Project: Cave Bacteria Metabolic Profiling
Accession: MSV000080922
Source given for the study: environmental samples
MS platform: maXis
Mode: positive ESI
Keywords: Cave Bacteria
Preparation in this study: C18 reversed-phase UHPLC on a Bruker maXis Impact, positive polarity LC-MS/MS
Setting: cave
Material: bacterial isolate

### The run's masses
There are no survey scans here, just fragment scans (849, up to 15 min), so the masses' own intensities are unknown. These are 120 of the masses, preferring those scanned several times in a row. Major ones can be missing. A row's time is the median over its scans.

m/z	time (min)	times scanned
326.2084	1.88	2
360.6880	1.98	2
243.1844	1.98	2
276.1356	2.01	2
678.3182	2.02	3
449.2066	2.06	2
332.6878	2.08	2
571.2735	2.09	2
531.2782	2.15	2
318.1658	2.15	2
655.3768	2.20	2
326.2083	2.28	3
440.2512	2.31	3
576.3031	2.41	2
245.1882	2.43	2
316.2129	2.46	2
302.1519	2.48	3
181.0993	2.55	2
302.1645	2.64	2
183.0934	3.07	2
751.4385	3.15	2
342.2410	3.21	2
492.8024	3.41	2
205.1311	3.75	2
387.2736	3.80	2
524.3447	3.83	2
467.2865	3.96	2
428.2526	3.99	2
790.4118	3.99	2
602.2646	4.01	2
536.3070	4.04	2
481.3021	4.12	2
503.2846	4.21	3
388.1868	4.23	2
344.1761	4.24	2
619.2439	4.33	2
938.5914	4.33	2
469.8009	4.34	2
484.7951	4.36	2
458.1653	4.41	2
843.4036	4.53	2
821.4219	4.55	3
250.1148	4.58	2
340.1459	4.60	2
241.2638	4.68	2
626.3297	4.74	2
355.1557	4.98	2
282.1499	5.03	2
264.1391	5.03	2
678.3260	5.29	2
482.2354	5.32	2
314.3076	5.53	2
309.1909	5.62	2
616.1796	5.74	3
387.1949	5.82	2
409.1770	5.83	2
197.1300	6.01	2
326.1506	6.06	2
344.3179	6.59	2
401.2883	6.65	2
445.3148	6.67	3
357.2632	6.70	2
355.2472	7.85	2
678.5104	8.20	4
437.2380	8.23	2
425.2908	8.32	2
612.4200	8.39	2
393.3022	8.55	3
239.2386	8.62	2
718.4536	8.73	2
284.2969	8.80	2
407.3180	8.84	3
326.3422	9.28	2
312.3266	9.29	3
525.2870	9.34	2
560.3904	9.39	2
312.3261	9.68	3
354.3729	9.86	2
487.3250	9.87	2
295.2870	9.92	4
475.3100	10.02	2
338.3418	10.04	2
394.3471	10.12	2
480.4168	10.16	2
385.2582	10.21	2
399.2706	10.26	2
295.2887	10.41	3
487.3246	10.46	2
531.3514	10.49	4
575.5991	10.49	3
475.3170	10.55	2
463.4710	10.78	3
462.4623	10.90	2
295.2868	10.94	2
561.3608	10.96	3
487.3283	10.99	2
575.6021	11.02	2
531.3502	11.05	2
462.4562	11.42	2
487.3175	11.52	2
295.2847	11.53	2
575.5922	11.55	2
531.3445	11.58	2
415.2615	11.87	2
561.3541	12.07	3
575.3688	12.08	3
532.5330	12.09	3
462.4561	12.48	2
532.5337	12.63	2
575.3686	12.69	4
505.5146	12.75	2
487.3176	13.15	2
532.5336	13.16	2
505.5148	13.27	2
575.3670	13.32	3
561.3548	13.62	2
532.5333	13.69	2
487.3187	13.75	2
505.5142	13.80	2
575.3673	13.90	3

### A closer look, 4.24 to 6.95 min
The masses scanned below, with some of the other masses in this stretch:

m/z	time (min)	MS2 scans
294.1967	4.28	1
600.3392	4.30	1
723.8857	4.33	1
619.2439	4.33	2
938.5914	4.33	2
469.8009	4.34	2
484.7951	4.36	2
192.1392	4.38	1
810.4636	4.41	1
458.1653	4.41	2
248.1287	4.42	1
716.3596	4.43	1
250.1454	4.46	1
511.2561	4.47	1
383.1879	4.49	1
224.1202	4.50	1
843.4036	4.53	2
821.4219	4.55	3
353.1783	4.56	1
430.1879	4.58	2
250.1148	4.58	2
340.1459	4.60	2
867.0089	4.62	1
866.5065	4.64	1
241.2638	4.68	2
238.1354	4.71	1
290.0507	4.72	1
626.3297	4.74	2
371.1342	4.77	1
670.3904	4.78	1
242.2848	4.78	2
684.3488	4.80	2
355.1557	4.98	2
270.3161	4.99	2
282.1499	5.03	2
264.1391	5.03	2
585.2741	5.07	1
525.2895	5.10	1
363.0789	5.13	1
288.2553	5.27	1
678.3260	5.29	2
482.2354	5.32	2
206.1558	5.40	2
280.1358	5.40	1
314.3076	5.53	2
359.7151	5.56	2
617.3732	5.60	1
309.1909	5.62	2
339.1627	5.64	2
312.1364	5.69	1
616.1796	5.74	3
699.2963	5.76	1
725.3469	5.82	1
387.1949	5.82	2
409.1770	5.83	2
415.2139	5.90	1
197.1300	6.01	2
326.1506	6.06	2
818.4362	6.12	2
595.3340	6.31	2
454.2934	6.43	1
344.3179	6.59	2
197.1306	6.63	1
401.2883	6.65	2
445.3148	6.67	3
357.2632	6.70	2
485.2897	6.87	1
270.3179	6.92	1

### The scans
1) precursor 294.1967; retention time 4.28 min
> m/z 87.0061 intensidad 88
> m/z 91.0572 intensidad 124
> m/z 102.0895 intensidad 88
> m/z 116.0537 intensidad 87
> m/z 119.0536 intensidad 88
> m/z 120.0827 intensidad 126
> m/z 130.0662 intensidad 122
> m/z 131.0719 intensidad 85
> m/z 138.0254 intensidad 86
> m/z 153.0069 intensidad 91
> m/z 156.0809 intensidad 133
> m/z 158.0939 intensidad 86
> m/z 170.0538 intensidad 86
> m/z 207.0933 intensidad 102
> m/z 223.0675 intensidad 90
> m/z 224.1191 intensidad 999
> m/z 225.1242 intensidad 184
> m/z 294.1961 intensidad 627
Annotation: Formula candidates: C19H24N3+ 0.67. If right, neutral C19H23N3, [M+H]+. Assuming C19H24N3+: fragments: 224.1191 C14H14N3+, 207.0933 C14H11N2+, 156.0809 C11H10N+, 130.0662 C9H8N+, 120.0827 C8H10N+. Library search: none.

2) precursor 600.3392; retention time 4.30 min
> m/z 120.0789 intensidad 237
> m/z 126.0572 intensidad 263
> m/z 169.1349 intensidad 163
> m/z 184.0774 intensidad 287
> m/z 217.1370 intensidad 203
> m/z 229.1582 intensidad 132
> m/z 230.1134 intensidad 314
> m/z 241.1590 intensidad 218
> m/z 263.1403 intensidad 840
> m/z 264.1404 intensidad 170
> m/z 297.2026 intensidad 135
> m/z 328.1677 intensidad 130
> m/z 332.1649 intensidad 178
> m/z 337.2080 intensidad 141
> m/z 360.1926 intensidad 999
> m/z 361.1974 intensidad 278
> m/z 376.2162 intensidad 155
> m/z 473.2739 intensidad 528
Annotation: Ion C31H46N5O7+, likely [M+H]+ of C31H45N5O7; structure open. Estimated probability 0.90. Class: Polypeptides. This scan alone may not settle the call.
Fragment ions: 473.2739: C25H37N4O5+; 337.2080: C13H29N4O6+; 332.1649: C22H22NO2+; 297.2026: C12H29N2O6+; 264.1404: C18H18NO+; 241.1590: C17H21O+; 230.1134: C9H16N3O4+; 229.1582: C16H21O+; 184.0774: C12H10NO+; 169.1349: C9H17N2O+

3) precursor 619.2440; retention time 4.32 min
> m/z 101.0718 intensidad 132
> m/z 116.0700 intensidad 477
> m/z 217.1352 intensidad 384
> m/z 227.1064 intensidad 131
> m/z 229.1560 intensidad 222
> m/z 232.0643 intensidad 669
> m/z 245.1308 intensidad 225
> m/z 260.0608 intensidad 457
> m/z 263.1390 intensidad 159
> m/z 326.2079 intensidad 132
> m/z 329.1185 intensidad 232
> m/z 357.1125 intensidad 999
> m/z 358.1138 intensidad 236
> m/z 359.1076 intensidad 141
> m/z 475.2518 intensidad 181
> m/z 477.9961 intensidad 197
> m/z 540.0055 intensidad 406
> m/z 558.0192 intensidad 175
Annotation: Ion C29H39N4O9S+, likely [M+H]+ of C29H38N4O9S; structure open. This scan alone may not settle the call. Estimated probability 0.71.
Fragment ions: 263.1390: C14H19N2O3+; 260.0608: C10H14NO5S+; 229.1560: C11H21N2O3+; 116.0700: C5H10NO2+; 101.0718: C4H9N2O+

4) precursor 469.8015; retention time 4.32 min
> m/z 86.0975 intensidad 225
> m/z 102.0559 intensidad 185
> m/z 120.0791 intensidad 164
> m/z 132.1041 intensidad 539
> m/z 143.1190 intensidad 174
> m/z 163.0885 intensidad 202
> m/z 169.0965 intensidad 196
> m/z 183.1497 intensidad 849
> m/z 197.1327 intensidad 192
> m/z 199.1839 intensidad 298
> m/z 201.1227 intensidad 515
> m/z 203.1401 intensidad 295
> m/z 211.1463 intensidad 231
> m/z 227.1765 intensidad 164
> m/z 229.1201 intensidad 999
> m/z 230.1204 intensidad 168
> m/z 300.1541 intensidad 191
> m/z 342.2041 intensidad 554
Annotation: Low-mass fragments fit 102.0559 C4H8NO2+, 86.0975 C5H12N+. Often a marker: 86.0975 (leucine or isoleucine immonium); isomers are possible. Formula: undetermined. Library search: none.

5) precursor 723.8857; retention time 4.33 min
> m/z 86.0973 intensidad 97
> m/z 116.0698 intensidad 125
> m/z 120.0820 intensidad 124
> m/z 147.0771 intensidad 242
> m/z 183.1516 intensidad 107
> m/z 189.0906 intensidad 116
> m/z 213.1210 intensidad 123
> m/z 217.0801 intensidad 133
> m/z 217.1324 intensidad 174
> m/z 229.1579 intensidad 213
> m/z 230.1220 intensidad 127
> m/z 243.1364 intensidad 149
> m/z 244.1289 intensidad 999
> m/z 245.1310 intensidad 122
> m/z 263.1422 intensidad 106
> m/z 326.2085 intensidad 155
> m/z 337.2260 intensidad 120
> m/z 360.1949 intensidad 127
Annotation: Low-mass fragments fit 116.0698 C5H10NO2+, 86.0973 C5H12N+. Formula: undetermined. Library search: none.

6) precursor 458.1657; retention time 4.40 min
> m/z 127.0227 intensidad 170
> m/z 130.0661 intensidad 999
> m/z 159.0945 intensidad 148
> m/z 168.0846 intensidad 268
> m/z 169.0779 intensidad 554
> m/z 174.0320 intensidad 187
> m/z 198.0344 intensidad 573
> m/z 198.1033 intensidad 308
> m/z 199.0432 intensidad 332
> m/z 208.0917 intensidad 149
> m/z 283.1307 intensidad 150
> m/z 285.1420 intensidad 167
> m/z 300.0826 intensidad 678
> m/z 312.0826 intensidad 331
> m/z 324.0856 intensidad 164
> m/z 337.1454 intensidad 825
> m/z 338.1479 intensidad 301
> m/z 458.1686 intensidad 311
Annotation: Formula candidates: C24H29ClN3O2S+ 0.18. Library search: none.

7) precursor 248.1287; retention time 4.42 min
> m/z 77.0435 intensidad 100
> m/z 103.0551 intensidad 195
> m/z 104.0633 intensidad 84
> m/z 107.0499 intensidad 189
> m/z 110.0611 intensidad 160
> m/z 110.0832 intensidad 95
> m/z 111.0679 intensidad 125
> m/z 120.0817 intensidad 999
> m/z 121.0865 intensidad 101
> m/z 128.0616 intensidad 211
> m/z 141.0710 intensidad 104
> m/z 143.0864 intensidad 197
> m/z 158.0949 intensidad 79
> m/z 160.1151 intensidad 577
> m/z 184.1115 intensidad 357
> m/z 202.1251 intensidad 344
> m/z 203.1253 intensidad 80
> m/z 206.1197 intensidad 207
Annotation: Ion formula C14H18NO3+; adduct and structure open. Estimated probability 0.92.
Fragment ions: 206.1197: C12H16NO2+ (C2H2O lost); 202.1251: C13H16NO+ (CH2O2 lost); 184.1115: C13H14N+ (CH2O2 + H2O lost); 158.0949: C11H12N+ (C3H6O3 lost); 143.0864: C11H11+; 141.0710: C11H9+; 120.0817: C8H10N+; 110.0611: C6H8NO+; 107.0499: C7H7O+; 103.0551: C8H7+

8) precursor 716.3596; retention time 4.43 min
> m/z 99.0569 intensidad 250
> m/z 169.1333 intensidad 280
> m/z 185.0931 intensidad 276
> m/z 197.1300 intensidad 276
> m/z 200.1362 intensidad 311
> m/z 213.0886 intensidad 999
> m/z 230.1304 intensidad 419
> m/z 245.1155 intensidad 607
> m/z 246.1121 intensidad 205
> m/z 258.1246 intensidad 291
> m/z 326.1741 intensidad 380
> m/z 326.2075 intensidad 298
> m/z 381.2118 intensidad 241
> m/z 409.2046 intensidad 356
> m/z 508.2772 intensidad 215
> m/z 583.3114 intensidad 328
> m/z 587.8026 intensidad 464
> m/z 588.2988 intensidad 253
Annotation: Low-mass fragments fit 99.0569 C4H7N2O+. Formula: undetermined. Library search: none.

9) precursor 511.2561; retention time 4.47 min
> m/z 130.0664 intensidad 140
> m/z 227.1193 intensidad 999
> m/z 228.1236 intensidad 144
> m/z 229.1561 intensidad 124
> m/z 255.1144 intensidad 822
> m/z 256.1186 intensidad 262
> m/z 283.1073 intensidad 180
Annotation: Ion C27H35N4O6+, likely [M+H]+ of C27H34N4O6; structure open. Estimated probability 0.93.
Fragment ions: 283.1073: C16H15N2O3+; 227.1193: C14H15N2O+; 130.0664: C9H8N+

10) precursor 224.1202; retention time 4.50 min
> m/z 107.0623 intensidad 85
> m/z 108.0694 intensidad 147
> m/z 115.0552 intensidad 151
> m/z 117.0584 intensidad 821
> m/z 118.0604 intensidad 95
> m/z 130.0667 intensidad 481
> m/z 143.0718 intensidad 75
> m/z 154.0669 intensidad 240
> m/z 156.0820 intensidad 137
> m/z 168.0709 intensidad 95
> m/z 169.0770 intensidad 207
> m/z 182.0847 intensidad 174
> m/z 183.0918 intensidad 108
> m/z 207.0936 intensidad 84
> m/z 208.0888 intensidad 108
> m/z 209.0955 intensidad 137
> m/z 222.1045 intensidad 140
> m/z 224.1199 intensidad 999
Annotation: Ion formula C14H14N3+; adduct and structure open. Estimated probability 1.00. Class: Indoles and derivatives.
Fragment ions: 224.1199: C14H14N3+ (precursor); 208.0888: C13H10N3+ (CH4 lost); 207.0936: C14H11N2+ (NH3 lost); 183.0918: C12H11N2+ (C2H3N lost); 169.0770: C11H9N2+ (C3H5N lost); 156.0820: C11H10N+ (C3H4N2 lost); 154.0669: C11H8N+ (C3H6N2 lost); 130.0667: C9H8N+ (C5H6N2 lost); 115.0552: C9H7+; 107.0623: C6H7N2+

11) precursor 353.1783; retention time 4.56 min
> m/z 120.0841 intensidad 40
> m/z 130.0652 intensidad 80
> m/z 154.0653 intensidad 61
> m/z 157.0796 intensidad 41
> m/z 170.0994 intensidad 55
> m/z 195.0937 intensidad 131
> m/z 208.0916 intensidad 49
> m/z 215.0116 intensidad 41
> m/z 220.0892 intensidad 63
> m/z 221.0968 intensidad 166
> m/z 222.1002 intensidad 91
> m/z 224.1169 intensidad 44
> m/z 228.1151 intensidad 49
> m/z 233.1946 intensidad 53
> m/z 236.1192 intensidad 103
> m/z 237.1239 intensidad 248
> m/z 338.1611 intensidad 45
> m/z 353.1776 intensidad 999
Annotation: Ion formula probably C23H21N4+. This scan alone may not settle the call. Estimated probability 0.65.
Fragment ions: 353.1776: C23H21N4+ (precursor); 236.1192: C15H14N3+; 224.1169: C14H14N3+; 222.1002: C14H12N3+; 220.0892: C14H10N3+; 195.0937: C13H11N2+; 154.0653: C11H8N+; 130.0652: C9H8N+

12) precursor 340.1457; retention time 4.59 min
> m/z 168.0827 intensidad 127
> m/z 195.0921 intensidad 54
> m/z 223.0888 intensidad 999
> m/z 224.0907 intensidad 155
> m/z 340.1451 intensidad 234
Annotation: Ion formula probably C22H18N3O+. Estimated probability 0.65.
Chance of each structure for C22H17N3O [M+H]+: 46% Lysiformine, Oc1cnc(Cc2c[nH]c3ccccc23)cc1-c1c[nH]c2ccccc12; 54% something else
Fragment ions: 340.1451: C22H18N3O+ (precursor); 223.0888: C14H11N2O+; 195.0921: C13H11N2+; 168.0827: C12H10N+

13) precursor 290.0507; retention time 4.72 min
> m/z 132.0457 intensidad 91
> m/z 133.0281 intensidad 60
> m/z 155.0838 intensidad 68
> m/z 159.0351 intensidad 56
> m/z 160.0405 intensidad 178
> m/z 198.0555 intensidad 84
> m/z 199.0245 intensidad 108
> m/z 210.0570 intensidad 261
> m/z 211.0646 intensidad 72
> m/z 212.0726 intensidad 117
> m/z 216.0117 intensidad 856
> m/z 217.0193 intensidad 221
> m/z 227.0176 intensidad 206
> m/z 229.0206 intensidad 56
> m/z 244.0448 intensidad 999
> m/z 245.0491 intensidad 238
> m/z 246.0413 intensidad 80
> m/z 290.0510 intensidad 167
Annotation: Ion C14H12NO4S+, likely [M+H]+ of C14H11NO4S; structure open. Estimated probability 0.97. Class: Naphthalenes.
Chance of each structure for C14H11NO4S [M+H]+: 20% O=C1C2=C(SCCC(C(=O)O)N2)C(=O)c2ccccc21 (in silico); 80% something else
Fragment ions: 290.0510: C14H12NO4S+ (precursor); 244.0448: C13H10NO2S+ (CH2O2 lost); 227.0176: C13H7O2S+ (CH5NO2 lost); 216.0117: C11H6NO2S+ (C3H6O2 lost); 212.0726: C13H10NO2+ (CH2O2S lost); 198.0555: C12H8NO2+ (C2H4O2S lost); 160.0405: C9H6NO2+; 155.0838: C12H11+; 133.0281: C8H5O2+; 132.0457: C8H6NO+

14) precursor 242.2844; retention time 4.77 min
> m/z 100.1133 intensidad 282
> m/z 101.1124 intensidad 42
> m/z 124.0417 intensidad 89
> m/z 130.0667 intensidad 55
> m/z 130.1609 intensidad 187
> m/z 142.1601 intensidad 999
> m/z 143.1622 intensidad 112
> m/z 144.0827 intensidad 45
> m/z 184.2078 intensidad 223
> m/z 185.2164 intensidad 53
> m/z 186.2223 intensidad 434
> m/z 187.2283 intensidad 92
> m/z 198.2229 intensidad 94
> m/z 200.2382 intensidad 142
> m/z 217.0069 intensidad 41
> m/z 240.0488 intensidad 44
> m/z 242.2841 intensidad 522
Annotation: Best structure, with high confidence: Tetrabutylammonium, CCCC[N+](CCCC)(CCCC)CCCC (C16H36N, [M]+). Estimated probability 0.92. Class: Organonitrogen compounds.
Chance of each structure for C16H36N [M]+: 92% Tetrabutylammonium, CCCC[N+](CCCC)(CCCC)CCCC; 8% something else
Fragment ions: 242.2841: C16H36N+ (precursor); 200.2382: C13H30N+ (C3H6 lost); 198.2229: C13H28N+ (C3H8 lost); 186.2223: C12H28N+ (C4H8 lost); 184.2078: C12H26N+ (C4H10 lost); 142.1601: C9H20N+; 130.1609: C8H20N+; 100.1133: C6H14N+

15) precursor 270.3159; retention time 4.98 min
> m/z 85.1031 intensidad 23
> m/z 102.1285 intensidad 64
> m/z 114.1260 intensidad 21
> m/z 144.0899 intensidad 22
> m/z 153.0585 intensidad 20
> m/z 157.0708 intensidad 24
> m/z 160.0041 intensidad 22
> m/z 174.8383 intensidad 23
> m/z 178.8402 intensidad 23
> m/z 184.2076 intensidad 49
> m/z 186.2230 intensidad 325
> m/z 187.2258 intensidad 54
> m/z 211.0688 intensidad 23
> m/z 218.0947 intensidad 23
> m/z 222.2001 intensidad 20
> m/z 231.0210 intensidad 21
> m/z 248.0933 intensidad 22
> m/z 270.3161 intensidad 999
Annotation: Ion formula C18H40N+; adduct and structure open. Estimated probability 0.96. Class: Organonitrogen compounds.
Fragment ions: 270.3161: C18H40N+ (precursor); 186.2230: C12H28N+ (C6H12 lost); 184.2076: C12H26N+ (C6H14 lost); 114.1260: C7H16N+; 102.1285: C6H16N+; 85.1031: C6H13+

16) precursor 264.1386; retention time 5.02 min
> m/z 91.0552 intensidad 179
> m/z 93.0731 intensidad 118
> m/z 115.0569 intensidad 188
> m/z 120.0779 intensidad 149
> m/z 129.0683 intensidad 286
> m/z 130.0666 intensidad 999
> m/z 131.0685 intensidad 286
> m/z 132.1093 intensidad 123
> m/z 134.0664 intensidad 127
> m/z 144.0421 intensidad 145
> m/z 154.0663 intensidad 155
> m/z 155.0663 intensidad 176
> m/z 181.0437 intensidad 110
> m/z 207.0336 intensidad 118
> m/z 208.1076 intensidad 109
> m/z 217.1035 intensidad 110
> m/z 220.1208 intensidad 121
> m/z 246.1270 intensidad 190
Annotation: Mass differences fit H2O to 246.1270. Formula: undetermined. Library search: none.

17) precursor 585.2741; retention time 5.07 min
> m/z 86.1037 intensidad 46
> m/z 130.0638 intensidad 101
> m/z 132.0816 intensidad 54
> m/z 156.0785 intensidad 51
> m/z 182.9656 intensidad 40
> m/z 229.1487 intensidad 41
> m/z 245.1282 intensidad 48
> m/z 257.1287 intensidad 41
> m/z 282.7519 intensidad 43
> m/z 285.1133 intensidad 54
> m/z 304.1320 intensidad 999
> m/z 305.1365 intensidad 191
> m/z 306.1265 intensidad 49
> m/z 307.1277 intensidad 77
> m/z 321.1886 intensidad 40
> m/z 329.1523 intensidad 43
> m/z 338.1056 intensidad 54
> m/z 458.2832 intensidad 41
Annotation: Ion C36H38N2NaO4+, likely [2M+Na]+ of C18H19NO2; structure open. Estimated probability 0.93. Class: Indoles and derivatives. This ion alone may not settle the call.
Fragment ions: 321.1886: C22H25O2+; 307.1277: C18H20NaO3+; 156.0785: C9H11NNa+; 132.0816: C9H10N+

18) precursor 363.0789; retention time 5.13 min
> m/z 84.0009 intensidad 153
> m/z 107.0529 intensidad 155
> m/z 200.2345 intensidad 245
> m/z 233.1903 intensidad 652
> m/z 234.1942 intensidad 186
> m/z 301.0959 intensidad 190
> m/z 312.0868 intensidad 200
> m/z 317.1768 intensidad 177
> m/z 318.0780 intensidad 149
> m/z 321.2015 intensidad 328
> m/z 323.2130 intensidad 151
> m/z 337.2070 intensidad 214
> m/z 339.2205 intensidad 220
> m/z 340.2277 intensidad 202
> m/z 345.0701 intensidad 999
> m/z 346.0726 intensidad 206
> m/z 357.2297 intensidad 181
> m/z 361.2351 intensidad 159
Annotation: Mass differences fit H2O to 345.0701. Formula: undetermined. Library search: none.

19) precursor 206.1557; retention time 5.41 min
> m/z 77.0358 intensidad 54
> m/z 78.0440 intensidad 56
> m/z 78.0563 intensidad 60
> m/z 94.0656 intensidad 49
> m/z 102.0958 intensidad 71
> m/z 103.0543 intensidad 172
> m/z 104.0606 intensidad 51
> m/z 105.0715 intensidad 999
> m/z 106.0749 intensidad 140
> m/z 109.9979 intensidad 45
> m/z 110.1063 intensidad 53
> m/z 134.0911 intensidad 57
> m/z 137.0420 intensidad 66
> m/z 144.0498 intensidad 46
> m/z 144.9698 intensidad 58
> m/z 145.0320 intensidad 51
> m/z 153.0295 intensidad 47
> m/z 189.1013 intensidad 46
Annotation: Ion formula C13H20NO+; adduct and structure open. This scan alone may not settle the call. Estimated probability 0.97.
Fragment ions: 105.0715: C8H9+; 103.0543: C8H7+; 94.0656: C6H8N+

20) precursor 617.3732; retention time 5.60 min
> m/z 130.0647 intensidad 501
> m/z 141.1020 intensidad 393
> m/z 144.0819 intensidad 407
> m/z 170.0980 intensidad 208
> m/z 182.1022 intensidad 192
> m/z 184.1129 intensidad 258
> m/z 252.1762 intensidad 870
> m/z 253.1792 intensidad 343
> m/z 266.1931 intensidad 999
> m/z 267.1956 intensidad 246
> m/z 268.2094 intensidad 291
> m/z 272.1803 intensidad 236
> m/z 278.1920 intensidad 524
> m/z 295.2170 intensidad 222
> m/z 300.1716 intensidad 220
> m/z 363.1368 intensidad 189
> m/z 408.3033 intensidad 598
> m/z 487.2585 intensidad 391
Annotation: Formula: undetermined. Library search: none.

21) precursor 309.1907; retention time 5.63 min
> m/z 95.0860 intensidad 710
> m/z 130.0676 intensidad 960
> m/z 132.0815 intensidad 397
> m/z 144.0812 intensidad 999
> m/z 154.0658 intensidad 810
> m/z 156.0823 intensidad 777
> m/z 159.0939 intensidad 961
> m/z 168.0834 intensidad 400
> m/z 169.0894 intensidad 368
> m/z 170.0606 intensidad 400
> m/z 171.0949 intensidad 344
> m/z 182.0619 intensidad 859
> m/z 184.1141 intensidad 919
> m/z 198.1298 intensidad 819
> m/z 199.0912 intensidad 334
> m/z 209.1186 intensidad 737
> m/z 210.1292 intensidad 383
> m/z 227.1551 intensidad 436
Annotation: Formula: undetermined. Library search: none.

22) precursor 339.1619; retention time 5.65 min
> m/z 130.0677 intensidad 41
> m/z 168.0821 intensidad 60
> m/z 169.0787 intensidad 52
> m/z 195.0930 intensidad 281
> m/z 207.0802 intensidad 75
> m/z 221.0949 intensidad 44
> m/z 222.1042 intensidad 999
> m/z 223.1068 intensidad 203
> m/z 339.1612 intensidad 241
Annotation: Ion C22H19N4+, likely [M+H]+ of C22H18N4; structure open. Estimated probability 0.99. Class: Indoles and derivatives.
Chance of each structure for C22H18N4 [M+H]+: 45% 2,5-bis(3-indolylmethyl)pyrazine, c1ccc2c(Cc3cnc(Cc4c[nH]c5ccccc45)cn3)c[nH]c2c1; 55% something else
Fragment ions: 339.1612: C22H19N4+ (precursor); 222.1042: C14H12N3+; 195.0930: C13H11N2+; 168.0821: C12H10N+

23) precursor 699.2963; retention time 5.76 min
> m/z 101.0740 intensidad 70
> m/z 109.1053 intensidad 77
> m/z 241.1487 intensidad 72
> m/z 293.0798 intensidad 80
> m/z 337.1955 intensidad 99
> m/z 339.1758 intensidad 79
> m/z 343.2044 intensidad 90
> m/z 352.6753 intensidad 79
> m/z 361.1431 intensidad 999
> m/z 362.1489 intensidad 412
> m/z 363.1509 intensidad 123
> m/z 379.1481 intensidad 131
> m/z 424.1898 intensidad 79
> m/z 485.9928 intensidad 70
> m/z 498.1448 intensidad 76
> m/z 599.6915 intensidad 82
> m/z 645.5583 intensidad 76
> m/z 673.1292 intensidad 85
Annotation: [2M+Na]+ of C22H18N4; a weak lead is 2,5-bis(3-indolylmethyl)pyrazine, c1ccc2c(Cc3cnc(Cc4c[nH]c5ccccc45)cn3)c[nH]c2c1 or something close to it. Estimated probability 0.51. Class: Indoles and derivatives. This ion alone may not settle the call.

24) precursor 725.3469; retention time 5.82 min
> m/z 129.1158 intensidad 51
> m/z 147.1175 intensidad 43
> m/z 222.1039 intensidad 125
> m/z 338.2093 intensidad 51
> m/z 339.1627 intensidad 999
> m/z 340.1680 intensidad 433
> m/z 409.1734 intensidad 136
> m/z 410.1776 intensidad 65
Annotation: Formula: undetermined. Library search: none.

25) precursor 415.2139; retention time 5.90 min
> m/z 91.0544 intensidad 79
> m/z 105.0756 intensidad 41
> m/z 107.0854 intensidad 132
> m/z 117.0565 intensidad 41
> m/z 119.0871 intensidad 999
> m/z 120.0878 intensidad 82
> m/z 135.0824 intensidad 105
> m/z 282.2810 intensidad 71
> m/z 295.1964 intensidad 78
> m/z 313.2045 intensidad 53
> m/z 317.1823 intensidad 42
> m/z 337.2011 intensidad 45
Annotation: Ion formula probably C24H31O6+. Estimated probability 0.78.
Fragment ions: 135.0824: C9H11O+; 119.0871: C9H11+; 117.0565: C5H9O3+; 107.0854: C8H11+; 91.0544: C7H7+

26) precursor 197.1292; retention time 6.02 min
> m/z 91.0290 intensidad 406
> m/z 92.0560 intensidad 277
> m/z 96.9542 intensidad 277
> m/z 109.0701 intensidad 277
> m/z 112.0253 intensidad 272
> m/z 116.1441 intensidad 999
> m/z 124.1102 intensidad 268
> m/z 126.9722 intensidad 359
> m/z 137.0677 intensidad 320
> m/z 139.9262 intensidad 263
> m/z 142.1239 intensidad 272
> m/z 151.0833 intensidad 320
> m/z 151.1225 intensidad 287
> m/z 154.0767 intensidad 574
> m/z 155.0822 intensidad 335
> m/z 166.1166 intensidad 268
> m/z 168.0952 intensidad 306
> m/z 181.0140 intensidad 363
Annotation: Mass differences fit C3H6 to 155.0822, CH2O2 to 151.1225. Formula: undetermined. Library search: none.

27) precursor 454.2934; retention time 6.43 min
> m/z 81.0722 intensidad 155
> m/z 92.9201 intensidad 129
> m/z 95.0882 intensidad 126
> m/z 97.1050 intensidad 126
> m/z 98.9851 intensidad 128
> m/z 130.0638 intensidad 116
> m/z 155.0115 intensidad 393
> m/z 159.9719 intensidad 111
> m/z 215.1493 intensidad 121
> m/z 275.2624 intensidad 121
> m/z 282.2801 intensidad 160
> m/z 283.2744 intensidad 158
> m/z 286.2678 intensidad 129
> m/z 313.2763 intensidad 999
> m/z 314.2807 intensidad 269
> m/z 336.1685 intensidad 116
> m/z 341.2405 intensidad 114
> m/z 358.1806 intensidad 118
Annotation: lysophosphatidylethanolamine; LPE 16:0; C21H44NO7P; [M+H]+. The spectrum gives chain length, not branching or attachment site.
Fragment ions: 313.2763: C19H37O3+; 282.2801: C18H36NO+; 130.0638: C9H8N+; 98.9851: H4O4P+

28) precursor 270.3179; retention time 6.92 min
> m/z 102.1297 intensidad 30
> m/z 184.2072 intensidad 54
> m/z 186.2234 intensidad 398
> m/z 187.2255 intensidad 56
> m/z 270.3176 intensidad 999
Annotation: Ion formula probably C18H40N+. Estimated probability 0.88. Class: Organonitrogen compounds. This scan alone may not settle the call.
Fragment ions: 270.3176: C18H40N+ (precursor); 186.2234: C12H28N+ (C6H12 lost); 184.2072: C12H26N+ (C6H14 lost); 102.1297: C6H16N+

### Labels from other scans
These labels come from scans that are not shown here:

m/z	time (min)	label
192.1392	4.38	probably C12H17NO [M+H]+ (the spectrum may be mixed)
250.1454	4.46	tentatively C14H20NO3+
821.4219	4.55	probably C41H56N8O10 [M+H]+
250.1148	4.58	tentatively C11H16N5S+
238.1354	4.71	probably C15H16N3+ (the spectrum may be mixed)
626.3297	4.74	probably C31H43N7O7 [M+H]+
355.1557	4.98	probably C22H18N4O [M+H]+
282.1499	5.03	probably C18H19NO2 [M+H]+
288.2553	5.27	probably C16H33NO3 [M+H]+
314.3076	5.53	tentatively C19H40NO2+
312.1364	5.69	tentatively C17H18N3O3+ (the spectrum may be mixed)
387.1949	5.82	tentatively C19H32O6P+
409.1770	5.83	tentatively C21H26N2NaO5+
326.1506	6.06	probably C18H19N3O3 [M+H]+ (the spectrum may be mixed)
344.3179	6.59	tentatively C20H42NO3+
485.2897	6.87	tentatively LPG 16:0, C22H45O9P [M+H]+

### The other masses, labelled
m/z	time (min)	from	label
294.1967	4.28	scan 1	unknown
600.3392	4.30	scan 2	probably C31H45N5O7 [M+H]+
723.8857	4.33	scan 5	unknown
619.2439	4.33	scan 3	probably C29H38N4O9S [M+H]+
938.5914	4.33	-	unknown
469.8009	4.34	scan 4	unknown
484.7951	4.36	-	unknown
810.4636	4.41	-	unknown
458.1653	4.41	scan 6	unknown
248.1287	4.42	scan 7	C14H18NO3+
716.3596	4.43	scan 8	unknown
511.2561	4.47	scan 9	probably C27H34N4O6 [M+H]+
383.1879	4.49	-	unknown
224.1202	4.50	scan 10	C14H14N3+
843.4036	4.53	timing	probably [M+Na]+ of the molecule that gives 821.4219 (C41H56N8O10)
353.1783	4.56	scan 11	tentatively C23H21N4+
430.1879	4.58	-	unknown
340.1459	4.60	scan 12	tentatively C22H18N3O+
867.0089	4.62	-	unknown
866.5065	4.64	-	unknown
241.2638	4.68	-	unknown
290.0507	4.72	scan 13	probably C14H11NO4S [M+H]+
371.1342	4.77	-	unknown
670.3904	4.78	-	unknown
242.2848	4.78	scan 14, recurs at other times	Tetrabutylammonium, C16H36N [M]+, usually a lab contaminant (perhaps background, or a peak's tail)
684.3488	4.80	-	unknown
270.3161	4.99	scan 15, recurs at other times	C18H40N+ (perhaps background, or a peak's tail)
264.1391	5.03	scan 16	unknown
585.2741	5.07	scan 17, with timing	probably [2M+Na]+ of the molecule that gives 282.1499 (C18H19NO2)
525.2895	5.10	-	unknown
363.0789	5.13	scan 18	unknown
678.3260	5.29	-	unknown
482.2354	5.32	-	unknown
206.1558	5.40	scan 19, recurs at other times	probably C13H20NO+ (perhaps background, or a peak's tail)
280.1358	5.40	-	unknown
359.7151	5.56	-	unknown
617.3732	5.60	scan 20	unknown
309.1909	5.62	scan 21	unknown
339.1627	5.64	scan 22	probably C22H18N4 [M+H]+
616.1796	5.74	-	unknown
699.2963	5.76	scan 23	tentatively 2,5-bis(3-indolylmethyl)pyrazine or an isomer, C22H18N4 [2M+Na]+
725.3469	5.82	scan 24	unknown
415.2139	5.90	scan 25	tentatively C24H31O6+
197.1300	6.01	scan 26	unknown
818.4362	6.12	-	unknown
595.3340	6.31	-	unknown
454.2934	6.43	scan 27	LPE 16:0, C21H44NO7P [M+H]+
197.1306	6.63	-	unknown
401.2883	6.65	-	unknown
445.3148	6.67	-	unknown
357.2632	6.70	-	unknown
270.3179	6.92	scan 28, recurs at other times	tentatively C18H40N+ (perhaps background, or a peak's tail)

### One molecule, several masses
- At 4.55 min, 2 masses probably come from one molecule, C41H56N8O10: 821.4219 [M+H]+ and 843.4036 [M+Na]+.
- At 5.03 min, 2 masses probably come from one molecule, C18H19NO2: 282.1499 [M+H]+ and 585.2741 [2M+Na]+.